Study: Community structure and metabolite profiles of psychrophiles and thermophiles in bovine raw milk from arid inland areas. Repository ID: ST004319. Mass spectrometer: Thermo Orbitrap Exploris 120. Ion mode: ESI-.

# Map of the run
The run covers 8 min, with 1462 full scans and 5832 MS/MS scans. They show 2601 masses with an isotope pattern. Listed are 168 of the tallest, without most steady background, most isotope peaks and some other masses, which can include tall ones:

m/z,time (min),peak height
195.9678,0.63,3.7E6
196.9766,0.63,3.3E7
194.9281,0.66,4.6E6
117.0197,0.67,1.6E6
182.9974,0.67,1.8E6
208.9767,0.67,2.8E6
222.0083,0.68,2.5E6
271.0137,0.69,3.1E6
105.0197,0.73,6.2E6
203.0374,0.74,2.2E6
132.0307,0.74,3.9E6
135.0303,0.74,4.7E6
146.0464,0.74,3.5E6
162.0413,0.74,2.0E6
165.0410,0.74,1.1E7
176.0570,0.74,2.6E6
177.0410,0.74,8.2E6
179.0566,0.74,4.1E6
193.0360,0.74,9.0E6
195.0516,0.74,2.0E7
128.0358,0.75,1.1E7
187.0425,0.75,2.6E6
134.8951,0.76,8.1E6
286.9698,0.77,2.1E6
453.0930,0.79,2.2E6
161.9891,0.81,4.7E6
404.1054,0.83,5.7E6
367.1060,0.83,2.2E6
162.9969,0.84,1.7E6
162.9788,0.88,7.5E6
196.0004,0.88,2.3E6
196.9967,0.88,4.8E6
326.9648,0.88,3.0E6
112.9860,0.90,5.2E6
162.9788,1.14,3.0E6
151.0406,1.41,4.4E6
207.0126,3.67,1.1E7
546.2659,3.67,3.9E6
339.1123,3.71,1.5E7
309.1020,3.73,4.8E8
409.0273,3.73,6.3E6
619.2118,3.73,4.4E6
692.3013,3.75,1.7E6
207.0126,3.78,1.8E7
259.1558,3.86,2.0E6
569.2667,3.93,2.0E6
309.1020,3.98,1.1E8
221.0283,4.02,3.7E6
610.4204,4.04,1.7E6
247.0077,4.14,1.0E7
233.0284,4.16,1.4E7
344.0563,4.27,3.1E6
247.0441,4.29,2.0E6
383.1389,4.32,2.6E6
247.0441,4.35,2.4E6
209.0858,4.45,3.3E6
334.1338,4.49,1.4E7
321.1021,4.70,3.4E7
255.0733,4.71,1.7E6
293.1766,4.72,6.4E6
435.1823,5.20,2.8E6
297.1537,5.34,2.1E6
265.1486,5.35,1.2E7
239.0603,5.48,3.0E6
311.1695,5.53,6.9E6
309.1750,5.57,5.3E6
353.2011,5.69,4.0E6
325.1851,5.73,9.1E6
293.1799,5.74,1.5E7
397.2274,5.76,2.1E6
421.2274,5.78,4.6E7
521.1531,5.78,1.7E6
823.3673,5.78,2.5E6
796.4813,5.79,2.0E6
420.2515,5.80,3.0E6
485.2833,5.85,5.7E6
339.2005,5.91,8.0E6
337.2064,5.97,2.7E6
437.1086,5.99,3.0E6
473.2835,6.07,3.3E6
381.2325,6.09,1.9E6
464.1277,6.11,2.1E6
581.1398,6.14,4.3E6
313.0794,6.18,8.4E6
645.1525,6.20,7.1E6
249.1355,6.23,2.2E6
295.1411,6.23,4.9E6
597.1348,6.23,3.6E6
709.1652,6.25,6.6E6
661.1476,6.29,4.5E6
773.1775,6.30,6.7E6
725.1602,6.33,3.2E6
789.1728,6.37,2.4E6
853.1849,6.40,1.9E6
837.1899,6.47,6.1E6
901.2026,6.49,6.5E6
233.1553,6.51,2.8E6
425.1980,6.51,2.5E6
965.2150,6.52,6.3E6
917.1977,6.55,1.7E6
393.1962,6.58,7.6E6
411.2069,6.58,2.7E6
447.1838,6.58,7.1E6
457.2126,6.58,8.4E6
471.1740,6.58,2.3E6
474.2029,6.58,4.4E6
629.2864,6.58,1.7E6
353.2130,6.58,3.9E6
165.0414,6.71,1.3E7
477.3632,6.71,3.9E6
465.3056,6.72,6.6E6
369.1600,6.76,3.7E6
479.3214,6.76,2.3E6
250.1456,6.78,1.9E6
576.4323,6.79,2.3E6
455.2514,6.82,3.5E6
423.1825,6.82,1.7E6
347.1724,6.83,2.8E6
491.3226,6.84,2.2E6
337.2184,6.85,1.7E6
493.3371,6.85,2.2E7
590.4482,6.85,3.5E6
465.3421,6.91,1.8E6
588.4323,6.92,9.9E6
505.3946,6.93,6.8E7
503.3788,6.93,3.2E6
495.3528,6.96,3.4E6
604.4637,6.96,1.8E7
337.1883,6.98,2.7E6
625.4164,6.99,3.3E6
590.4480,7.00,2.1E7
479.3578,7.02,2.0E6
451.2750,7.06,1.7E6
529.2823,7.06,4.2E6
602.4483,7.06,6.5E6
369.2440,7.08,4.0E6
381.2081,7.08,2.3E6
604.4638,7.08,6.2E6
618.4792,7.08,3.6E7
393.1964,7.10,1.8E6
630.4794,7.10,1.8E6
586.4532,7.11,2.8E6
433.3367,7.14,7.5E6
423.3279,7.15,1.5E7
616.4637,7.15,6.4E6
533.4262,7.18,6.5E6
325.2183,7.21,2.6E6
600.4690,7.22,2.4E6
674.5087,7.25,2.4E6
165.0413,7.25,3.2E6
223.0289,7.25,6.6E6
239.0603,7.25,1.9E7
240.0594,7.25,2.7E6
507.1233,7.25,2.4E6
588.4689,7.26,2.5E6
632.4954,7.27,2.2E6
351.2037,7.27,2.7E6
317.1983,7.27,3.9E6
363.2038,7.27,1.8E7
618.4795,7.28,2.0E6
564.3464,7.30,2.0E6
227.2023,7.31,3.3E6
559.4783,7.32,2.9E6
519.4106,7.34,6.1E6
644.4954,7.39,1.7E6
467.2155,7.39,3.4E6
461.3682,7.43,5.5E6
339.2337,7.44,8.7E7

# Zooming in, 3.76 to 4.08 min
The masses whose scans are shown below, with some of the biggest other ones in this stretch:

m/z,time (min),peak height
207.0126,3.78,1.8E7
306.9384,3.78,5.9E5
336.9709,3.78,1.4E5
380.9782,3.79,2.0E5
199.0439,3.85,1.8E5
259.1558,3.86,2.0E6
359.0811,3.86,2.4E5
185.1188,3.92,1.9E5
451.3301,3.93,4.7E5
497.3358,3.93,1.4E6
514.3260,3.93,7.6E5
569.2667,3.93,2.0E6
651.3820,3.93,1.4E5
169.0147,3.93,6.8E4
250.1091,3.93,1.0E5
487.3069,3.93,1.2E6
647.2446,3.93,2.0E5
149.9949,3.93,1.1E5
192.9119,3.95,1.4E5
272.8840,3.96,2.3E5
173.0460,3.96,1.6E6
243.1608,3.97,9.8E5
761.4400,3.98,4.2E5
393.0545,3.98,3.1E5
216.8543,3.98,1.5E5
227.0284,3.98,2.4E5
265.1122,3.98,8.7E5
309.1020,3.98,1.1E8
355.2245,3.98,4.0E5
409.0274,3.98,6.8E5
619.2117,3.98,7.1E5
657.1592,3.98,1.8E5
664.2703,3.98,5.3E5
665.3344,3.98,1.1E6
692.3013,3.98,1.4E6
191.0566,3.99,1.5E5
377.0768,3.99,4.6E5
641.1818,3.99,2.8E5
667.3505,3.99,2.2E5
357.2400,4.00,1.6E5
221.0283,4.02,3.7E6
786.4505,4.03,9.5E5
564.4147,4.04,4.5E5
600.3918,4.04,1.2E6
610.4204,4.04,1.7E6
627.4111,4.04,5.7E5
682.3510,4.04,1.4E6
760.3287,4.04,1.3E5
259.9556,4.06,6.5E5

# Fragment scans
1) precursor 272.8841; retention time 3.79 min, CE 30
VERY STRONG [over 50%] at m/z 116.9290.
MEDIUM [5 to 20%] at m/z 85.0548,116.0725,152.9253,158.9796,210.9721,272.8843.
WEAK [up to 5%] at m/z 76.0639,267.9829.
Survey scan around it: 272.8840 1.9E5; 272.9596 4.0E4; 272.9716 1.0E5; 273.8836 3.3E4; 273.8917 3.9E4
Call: Reads as inorganic or metal-containing ion.

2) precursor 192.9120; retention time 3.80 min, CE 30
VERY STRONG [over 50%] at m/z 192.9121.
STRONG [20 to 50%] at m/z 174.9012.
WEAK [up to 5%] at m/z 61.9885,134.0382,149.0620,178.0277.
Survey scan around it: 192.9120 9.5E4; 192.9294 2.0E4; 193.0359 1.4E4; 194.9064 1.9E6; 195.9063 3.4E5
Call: Reads as inorganic or metal-containing ion. This scan alone may not settle the call.

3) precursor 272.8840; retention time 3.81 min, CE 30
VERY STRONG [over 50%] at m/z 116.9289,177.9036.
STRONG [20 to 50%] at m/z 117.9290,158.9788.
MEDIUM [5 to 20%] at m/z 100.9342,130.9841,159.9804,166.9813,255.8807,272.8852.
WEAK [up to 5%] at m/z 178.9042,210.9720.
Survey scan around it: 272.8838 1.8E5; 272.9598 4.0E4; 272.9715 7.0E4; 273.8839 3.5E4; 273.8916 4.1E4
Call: Reads as inorganic or metal-containing ion.

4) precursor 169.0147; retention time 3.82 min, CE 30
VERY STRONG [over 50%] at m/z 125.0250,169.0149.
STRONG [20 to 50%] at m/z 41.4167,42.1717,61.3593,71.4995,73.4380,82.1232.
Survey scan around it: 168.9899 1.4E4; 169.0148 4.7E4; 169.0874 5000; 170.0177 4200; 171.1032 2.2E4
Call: Ion formula C7H5O5-; adduct and structure open. This scan alone may not settle the call. Much of the strong signal is not assigned to this ion.

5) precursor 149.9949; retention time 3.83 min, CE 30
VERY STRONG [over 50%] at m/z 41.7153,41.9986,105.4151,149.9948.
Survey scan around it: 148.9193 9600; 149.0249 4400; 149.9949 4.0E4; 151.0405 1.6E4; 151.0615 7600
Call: Ion formula C5N3O3-; adduct and structure open. This scan alone may not settle the call.

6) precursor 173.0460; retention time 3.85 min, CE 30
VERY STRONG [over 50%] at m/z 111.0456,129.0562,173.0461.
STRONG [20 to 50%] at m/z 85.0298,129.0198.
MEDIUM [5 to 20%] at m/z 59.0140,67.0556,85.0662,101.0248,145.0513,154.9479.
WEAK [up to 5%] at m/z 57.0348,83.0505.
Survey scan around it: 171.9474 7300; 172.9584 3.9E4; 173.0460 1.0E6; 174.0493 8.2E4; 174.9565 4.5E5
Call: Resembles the [M-H]- spectrum of 3-Hydroxyglutaric acid (O=C(O)CC(O)CC(=O)O, m/z 147.0299); the precursor differs by +C2H2. Ion C7H9O5-, neutral C7H10O5. The scaffold is a hypothesis.
Peak formulas, by exact mass:
57.0348 C3H5O-
59.0140 C2H3O2-
67.0556 C5H7-
83.0505 C5H7O- (C2H2O4 lost)
85.0298 C4H5O2- (C3H4O3 lost)
85.0662 C5H9O- (C2O4 lost)
101.0248 C4H5O3- (C3H4O2 lost)
111.0456 C6H7O2- (CH2O3 lost)
129.0198 C5H5O4- (C2H4O lost)
129.0562 C6H9O3- (CO2 lost)
173.0461 precursor

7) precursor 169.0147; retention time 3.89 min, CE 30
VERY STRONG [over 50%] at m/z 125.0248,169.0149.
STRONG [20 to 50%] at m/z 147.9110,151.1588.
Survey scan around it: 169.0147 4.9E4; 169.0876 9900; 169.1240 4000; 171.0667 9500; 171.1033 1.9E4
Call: Ion formula C7H5O5-; adduct and structure open.
Peak formulas, by exact mass:
125.0248 C6H5O3- (CO2 lost)
169.0149 precursor

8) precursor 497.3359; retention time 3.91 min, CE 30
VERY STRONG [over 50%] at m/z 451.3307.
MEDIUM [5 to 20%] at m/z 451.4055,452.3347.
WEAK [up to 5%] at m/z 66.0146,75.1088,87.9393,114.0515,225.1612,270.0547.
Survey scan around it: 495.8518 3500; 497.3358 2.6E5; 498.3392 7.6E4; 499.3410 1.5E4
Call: Ion formula probably C25H45N4O6-.
Peak formulas, by exact mass:
225.1612 C12H21N2O2-
451.3307 C24H43N4O4- (CH2O2 lost)

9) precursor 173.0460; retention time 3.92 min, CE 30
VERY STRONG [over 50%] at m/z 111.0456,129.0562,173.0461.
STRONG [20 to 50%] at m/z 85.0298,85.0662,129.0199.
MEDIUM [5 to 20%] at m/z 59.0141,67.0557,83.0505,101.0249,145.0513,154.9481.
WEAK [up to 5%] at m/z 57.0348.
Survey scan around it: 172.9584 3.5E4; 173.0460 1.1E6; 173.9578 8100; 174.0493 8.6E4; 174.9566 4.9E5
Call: Level 3: related to the [M-H]- ion of 3-Hydroxyglutaric acid, O=C(O)CC(O)CC(=O)O, with +C2H2 (+26.0157 Da). Ion C7H9O5-, neutral C7H10O5. Treat the relationship as a lead only.
Peak formulas, by exact mass:
57.0348 C3H5O-
59.0141 C2H3O2-
67.0557 C5H7-
83.0505 C5H7O- (C2H2O4 lost)
85.0298 C4H5O2- (C3H4O3 lost)
101.0249 C4H5O3- (C3H4O2 lost)
111.0456 C6H7O2- (CH2O3 lost)
129.0199 C5H5O4- (C2H4O lost)
129.0562 C6H9O3- (CO2 lost)
173.0461 precursor

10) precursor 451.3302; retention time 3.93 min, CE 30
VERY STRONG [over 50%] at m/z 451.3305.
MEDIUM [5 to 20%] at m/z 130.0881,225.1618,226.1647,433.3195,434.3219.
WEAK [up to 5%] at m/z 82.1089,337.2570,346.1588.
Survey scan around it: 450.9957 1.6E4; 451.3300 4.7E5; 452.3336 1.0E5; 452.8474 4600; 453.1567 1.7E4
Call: Appears at about the same time as scan 8, and the two masses fit one molecule, C24H44N4O4, as [M+HCOO]- there and [M-H]- here. The ion is then C24H43N4O4-.
Peak formulas, by exact mass:
130.0881 C6H12NO2-
225.1618 C12H21N2O2-
433.3195 C24H41N4O3- (H2O lost)
451.3305 precursor

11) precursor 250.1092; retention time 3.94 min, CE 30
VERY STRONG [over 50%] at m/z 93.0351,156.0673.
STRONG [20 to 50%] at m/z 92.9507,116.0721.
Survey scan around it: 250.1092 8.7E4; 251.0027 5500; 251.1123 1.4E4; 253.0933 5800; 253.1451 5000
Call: Ion formula C13H16NO4-; adduct and structure open.
Peak formulas, by exact mass:
93.0351 C6H5O-
116.0721 C5H10NO2-
156.0673 C7H10NO3- (C6H6O lost)

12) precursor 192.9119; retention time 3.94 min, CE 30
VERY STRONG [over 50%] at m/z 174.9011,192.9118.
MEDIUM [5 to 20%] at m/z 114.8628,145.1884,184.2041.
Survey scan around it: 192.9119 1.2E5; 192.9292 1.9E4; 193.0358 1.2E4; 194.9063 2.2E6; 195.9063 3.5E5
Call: Reads as inorganic or metal-containing ion.

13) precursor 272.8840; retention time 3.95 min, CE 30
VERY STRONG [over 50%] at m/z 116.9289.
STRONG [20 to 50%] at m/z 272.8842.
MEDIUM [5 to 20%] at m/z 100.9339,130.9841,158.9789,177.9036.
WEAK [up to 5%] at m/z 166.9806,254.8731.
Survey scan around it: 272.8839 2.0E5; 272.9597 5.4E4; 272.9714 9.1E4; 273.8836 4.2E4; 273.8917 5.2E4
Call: Reads as inorganic or metal-containing ion.

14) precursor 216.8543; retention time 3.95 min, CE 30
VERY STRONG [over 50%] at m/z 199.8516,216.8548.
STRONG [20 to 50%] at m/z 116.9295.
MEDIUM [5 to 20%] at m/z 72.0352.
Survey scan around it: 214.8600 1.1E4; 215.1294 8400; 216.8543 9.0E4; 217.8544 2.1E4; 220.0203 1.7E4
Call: Reads as inorganic or metal-containing ion. This scan alone may not settle the call.

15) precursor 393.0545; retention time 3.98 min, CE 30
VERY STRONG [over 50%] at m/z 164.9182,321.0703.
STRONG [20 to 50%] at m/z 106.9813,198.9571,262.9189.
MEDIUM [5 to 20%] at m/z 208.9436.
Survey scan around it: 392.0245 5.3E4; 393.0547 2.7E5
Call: Reads as inorganic or metal-containing ion.

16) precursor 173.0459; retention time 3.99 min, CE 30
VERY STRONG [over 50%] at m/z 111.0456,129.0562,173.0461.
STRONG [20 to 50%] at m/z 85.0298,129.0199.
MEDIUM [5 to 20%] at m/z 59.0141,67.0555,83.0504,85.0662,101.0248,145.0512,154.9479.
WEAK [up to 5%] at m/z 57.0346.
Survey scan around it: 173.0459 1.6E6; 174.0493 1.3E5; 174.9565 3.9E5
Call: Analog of 3-Hydroxyglutaric acid (O=C(O)CC(O)CC(=O)O); mass difference +26.0157, +C2H2. Formula C7H10O5, [M-H]-. Treat the relationship as a lead only.
Peak formulas, by exact mass:
57.0346 C3H5O-
59.0141 C2H3O2-
67.0555 C5H7-
83.0504 C5H7O- (C2H2O4 lost)
85.0298 C4H5O2- (C3H4O3 lost)
85.0662 C5H9O- (C2O4 lost)
101.0248 C4H5O3- (C3H4O2 lost)
111.0456 C6H7O2- (CH2O3 lost)
129.0199 C5H5O4- (C2H4O lost)
129.0562 C6H9O3- (CO2 lost)
173.0461 precursor

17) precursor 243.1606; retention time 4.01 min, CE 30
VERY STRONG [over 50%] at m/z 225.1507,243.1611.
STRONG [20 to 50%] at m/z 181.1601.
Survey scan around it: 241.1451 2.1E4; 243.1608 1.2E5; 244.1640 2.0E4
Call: Likely Brassylic acid, O=C(O)CCCCCCCCCCCC(=O)O or a close isomer (C13H24O4, [M-H]-). Likely class: Fatty Acyls.
Peak formulas, by exact mass:
181.1601 C12H21O- (CH2O3 lost)
225.1507 C13H21O3- (H2O lost)
243.1611 precursor

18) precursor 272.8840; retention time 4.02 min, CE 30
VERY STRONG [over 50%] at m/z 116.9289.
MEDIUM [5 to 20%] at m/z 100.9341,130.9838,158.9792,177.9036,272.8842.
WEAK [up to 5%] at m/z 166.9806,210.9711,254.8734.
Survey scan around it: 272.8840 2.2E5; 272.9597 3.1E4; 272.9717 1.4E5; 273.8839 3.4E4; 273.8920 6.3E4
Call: Reads as inorganic or metal-containing ion.

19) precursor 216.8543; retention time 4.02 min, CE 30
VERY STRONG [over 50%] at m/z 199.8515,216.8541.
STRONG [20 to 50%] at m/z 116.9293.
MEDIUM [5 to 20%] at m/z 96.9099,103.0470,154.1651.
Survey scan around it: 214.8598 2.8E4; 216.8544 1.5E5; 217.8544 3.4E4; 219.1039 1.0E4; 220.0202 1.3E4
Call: Reads as inorganic or metal-containing ion.

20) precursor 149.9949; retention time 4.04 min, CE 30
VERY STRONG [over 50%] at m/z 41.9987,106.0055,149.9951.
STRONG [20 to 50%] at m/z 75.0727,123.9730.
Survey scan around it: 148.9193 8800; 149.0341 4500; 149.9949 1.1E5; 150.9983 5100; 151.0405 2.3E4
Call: Ion formula probably C5N3O3-.

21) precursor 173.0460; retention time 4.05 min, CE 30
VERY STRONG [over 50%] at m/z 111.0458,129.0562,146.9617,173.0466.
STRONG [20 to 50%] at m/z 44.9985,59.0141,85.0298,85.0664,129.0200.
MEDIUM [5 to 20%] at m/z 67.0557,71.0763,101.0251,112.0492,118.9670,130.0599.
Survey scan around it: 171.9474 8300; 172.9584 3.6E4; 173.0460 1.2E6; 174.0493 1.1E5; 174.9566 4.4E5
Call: Ion C7H9O5-, likely [M-H]- of C7H10O5; structure open.
Peak formulas, by exact mass:
44.9985 CHO2-
59.0141 C2H3O2-
67.0557 C5H7-
85.0298 C4H5O2- (C3H4O3 lost)
85.0664 C5H9O- (C2O4 lost)
101.0251 C4H5O3- (C3H4O2 lost)
111.0458 C6H7O2- (CH2O3 lost)
129.0200 C5H5O4- (C2H4O lost)
129.0562 C6H9O3- (CO2 lost)
173.0466 precursor
Ranked candidates for C7H10O5 [M-H]-:
0.30 2-Oxoheptanedioic acid, O=C(O)CCCCC(=O)C(=O)O
0.05 C=C(C(=O)O)C(O)CCC(=O)O (in silico)
0.04 2-(2-oxoethyl)pentanedioic acid, O=CCC(CCC(=O)O)C(=O)O
0.03 O=C(O)CCC1OC(=O)CC1O (in silico)
0.58 not listed

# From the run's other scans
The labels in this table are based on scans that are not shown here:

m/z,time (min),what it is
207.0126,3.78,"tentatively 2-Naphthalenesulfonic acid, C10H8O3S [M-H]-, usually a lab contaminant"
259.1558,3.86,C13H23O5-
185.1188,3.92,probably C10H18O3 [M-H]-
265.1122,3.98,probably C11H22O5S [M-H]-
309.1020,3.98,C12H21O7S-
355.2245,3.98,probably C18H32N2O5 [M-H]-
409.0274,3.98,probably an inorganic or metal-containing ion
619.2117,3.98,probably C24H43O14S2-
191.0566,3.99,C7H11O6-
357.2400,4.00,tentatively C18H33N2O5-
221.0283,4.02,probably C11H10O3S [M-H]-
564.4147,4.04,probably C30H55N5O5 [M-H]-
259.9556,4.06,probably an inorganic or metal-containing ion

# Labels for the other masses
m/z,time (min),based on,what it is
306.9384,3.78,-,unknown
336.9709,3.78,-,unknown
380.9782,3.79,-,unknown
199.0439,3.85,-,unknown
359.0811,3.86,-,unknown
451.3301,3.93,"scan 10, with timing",probably [M-H]- of the molecule that gives 497.3358 (tentatively C24H44N4O4)
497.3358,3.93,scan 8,"tentatively C25H45N4O6-, which with 451.3301, 487.3069 and 514.3260 fits [M+HCOO]- of C24H44N4O4"
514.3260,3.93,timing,probably [M+NO3]- of the molecule that gives 497.3358 (tentatively C24H44N4O4)
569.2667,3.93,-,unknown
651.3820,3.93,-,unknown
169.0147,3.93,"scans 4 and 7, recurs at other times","probably C7H5O5- (the spectrum may be mixed) (perhaps background, or a peak's tail)"
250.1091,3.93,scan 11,C13H16NO4-
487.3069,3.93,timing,probably [M+Cl]- of the molecule that gives 497.3358 (tentatively C24H44N4O4)
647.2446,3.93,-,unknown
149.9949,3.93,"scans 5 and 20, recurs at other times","probably C5N3O3- (perhaps background, or a peak's tail)"
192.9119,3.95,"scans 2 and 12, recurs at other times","probably an inorganic or metal-containing ion (perhaps background, or a peak's tail)"
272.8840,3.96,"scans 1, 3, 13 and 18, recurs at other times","probably an inorganic or metal-containing ion (perhaps background, or a peak's tail)"
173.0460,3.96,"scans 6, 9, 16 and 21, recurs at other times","probably C7H10O5 [M-H]- (perhaps background, or a peak's tail)"
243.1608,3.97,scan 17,"likely Brassylic acid or an isomer, C13H24O4 [M-H]-, usually a lab contaminant"
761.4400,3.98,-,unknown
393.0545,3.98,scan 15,probably an inorganic or metal-containing ion
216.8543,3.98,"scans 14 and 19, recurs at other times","probably an inorganic or metal-containing ion (perhaps background, or a peak's tail)"
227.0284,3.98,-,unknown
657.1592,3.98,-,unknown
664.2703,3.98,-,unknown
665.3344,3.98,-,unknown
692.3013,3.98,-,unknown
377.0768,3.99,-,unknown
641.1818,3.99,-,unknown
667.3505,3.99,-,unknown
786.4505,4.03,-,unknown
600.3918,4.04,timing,probably [M+Cl]- of the molecule that gives 564.4147 (C30H55N5O5)
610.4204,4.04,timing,probably [M+HCOO]- of the molecule that gives 564.4147 (C30H55N5O5)
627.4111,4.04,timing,probably [M+NO3]- of the molecule that gives 564.4147 (C30H55N5O5)
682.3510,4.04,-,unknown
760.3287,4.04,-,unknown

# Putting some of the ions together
- At 3.93 min, 4 masses probably come from one molecule, C24H44N4O4: 497.3358 [M+HCOO]-, 451.3301 [M-H]-, 487.3069 [M+Cl]- and 514.3260 [M+NO3]-.
- At 4.04 min, 4 masses probably come from one molecule, C30H55N5O5: 564.4147 [M-H]-, 610.4204 [M+HCOO]-, 600.3918 [M+Cl]- and 627.4111 [M+NO3]-.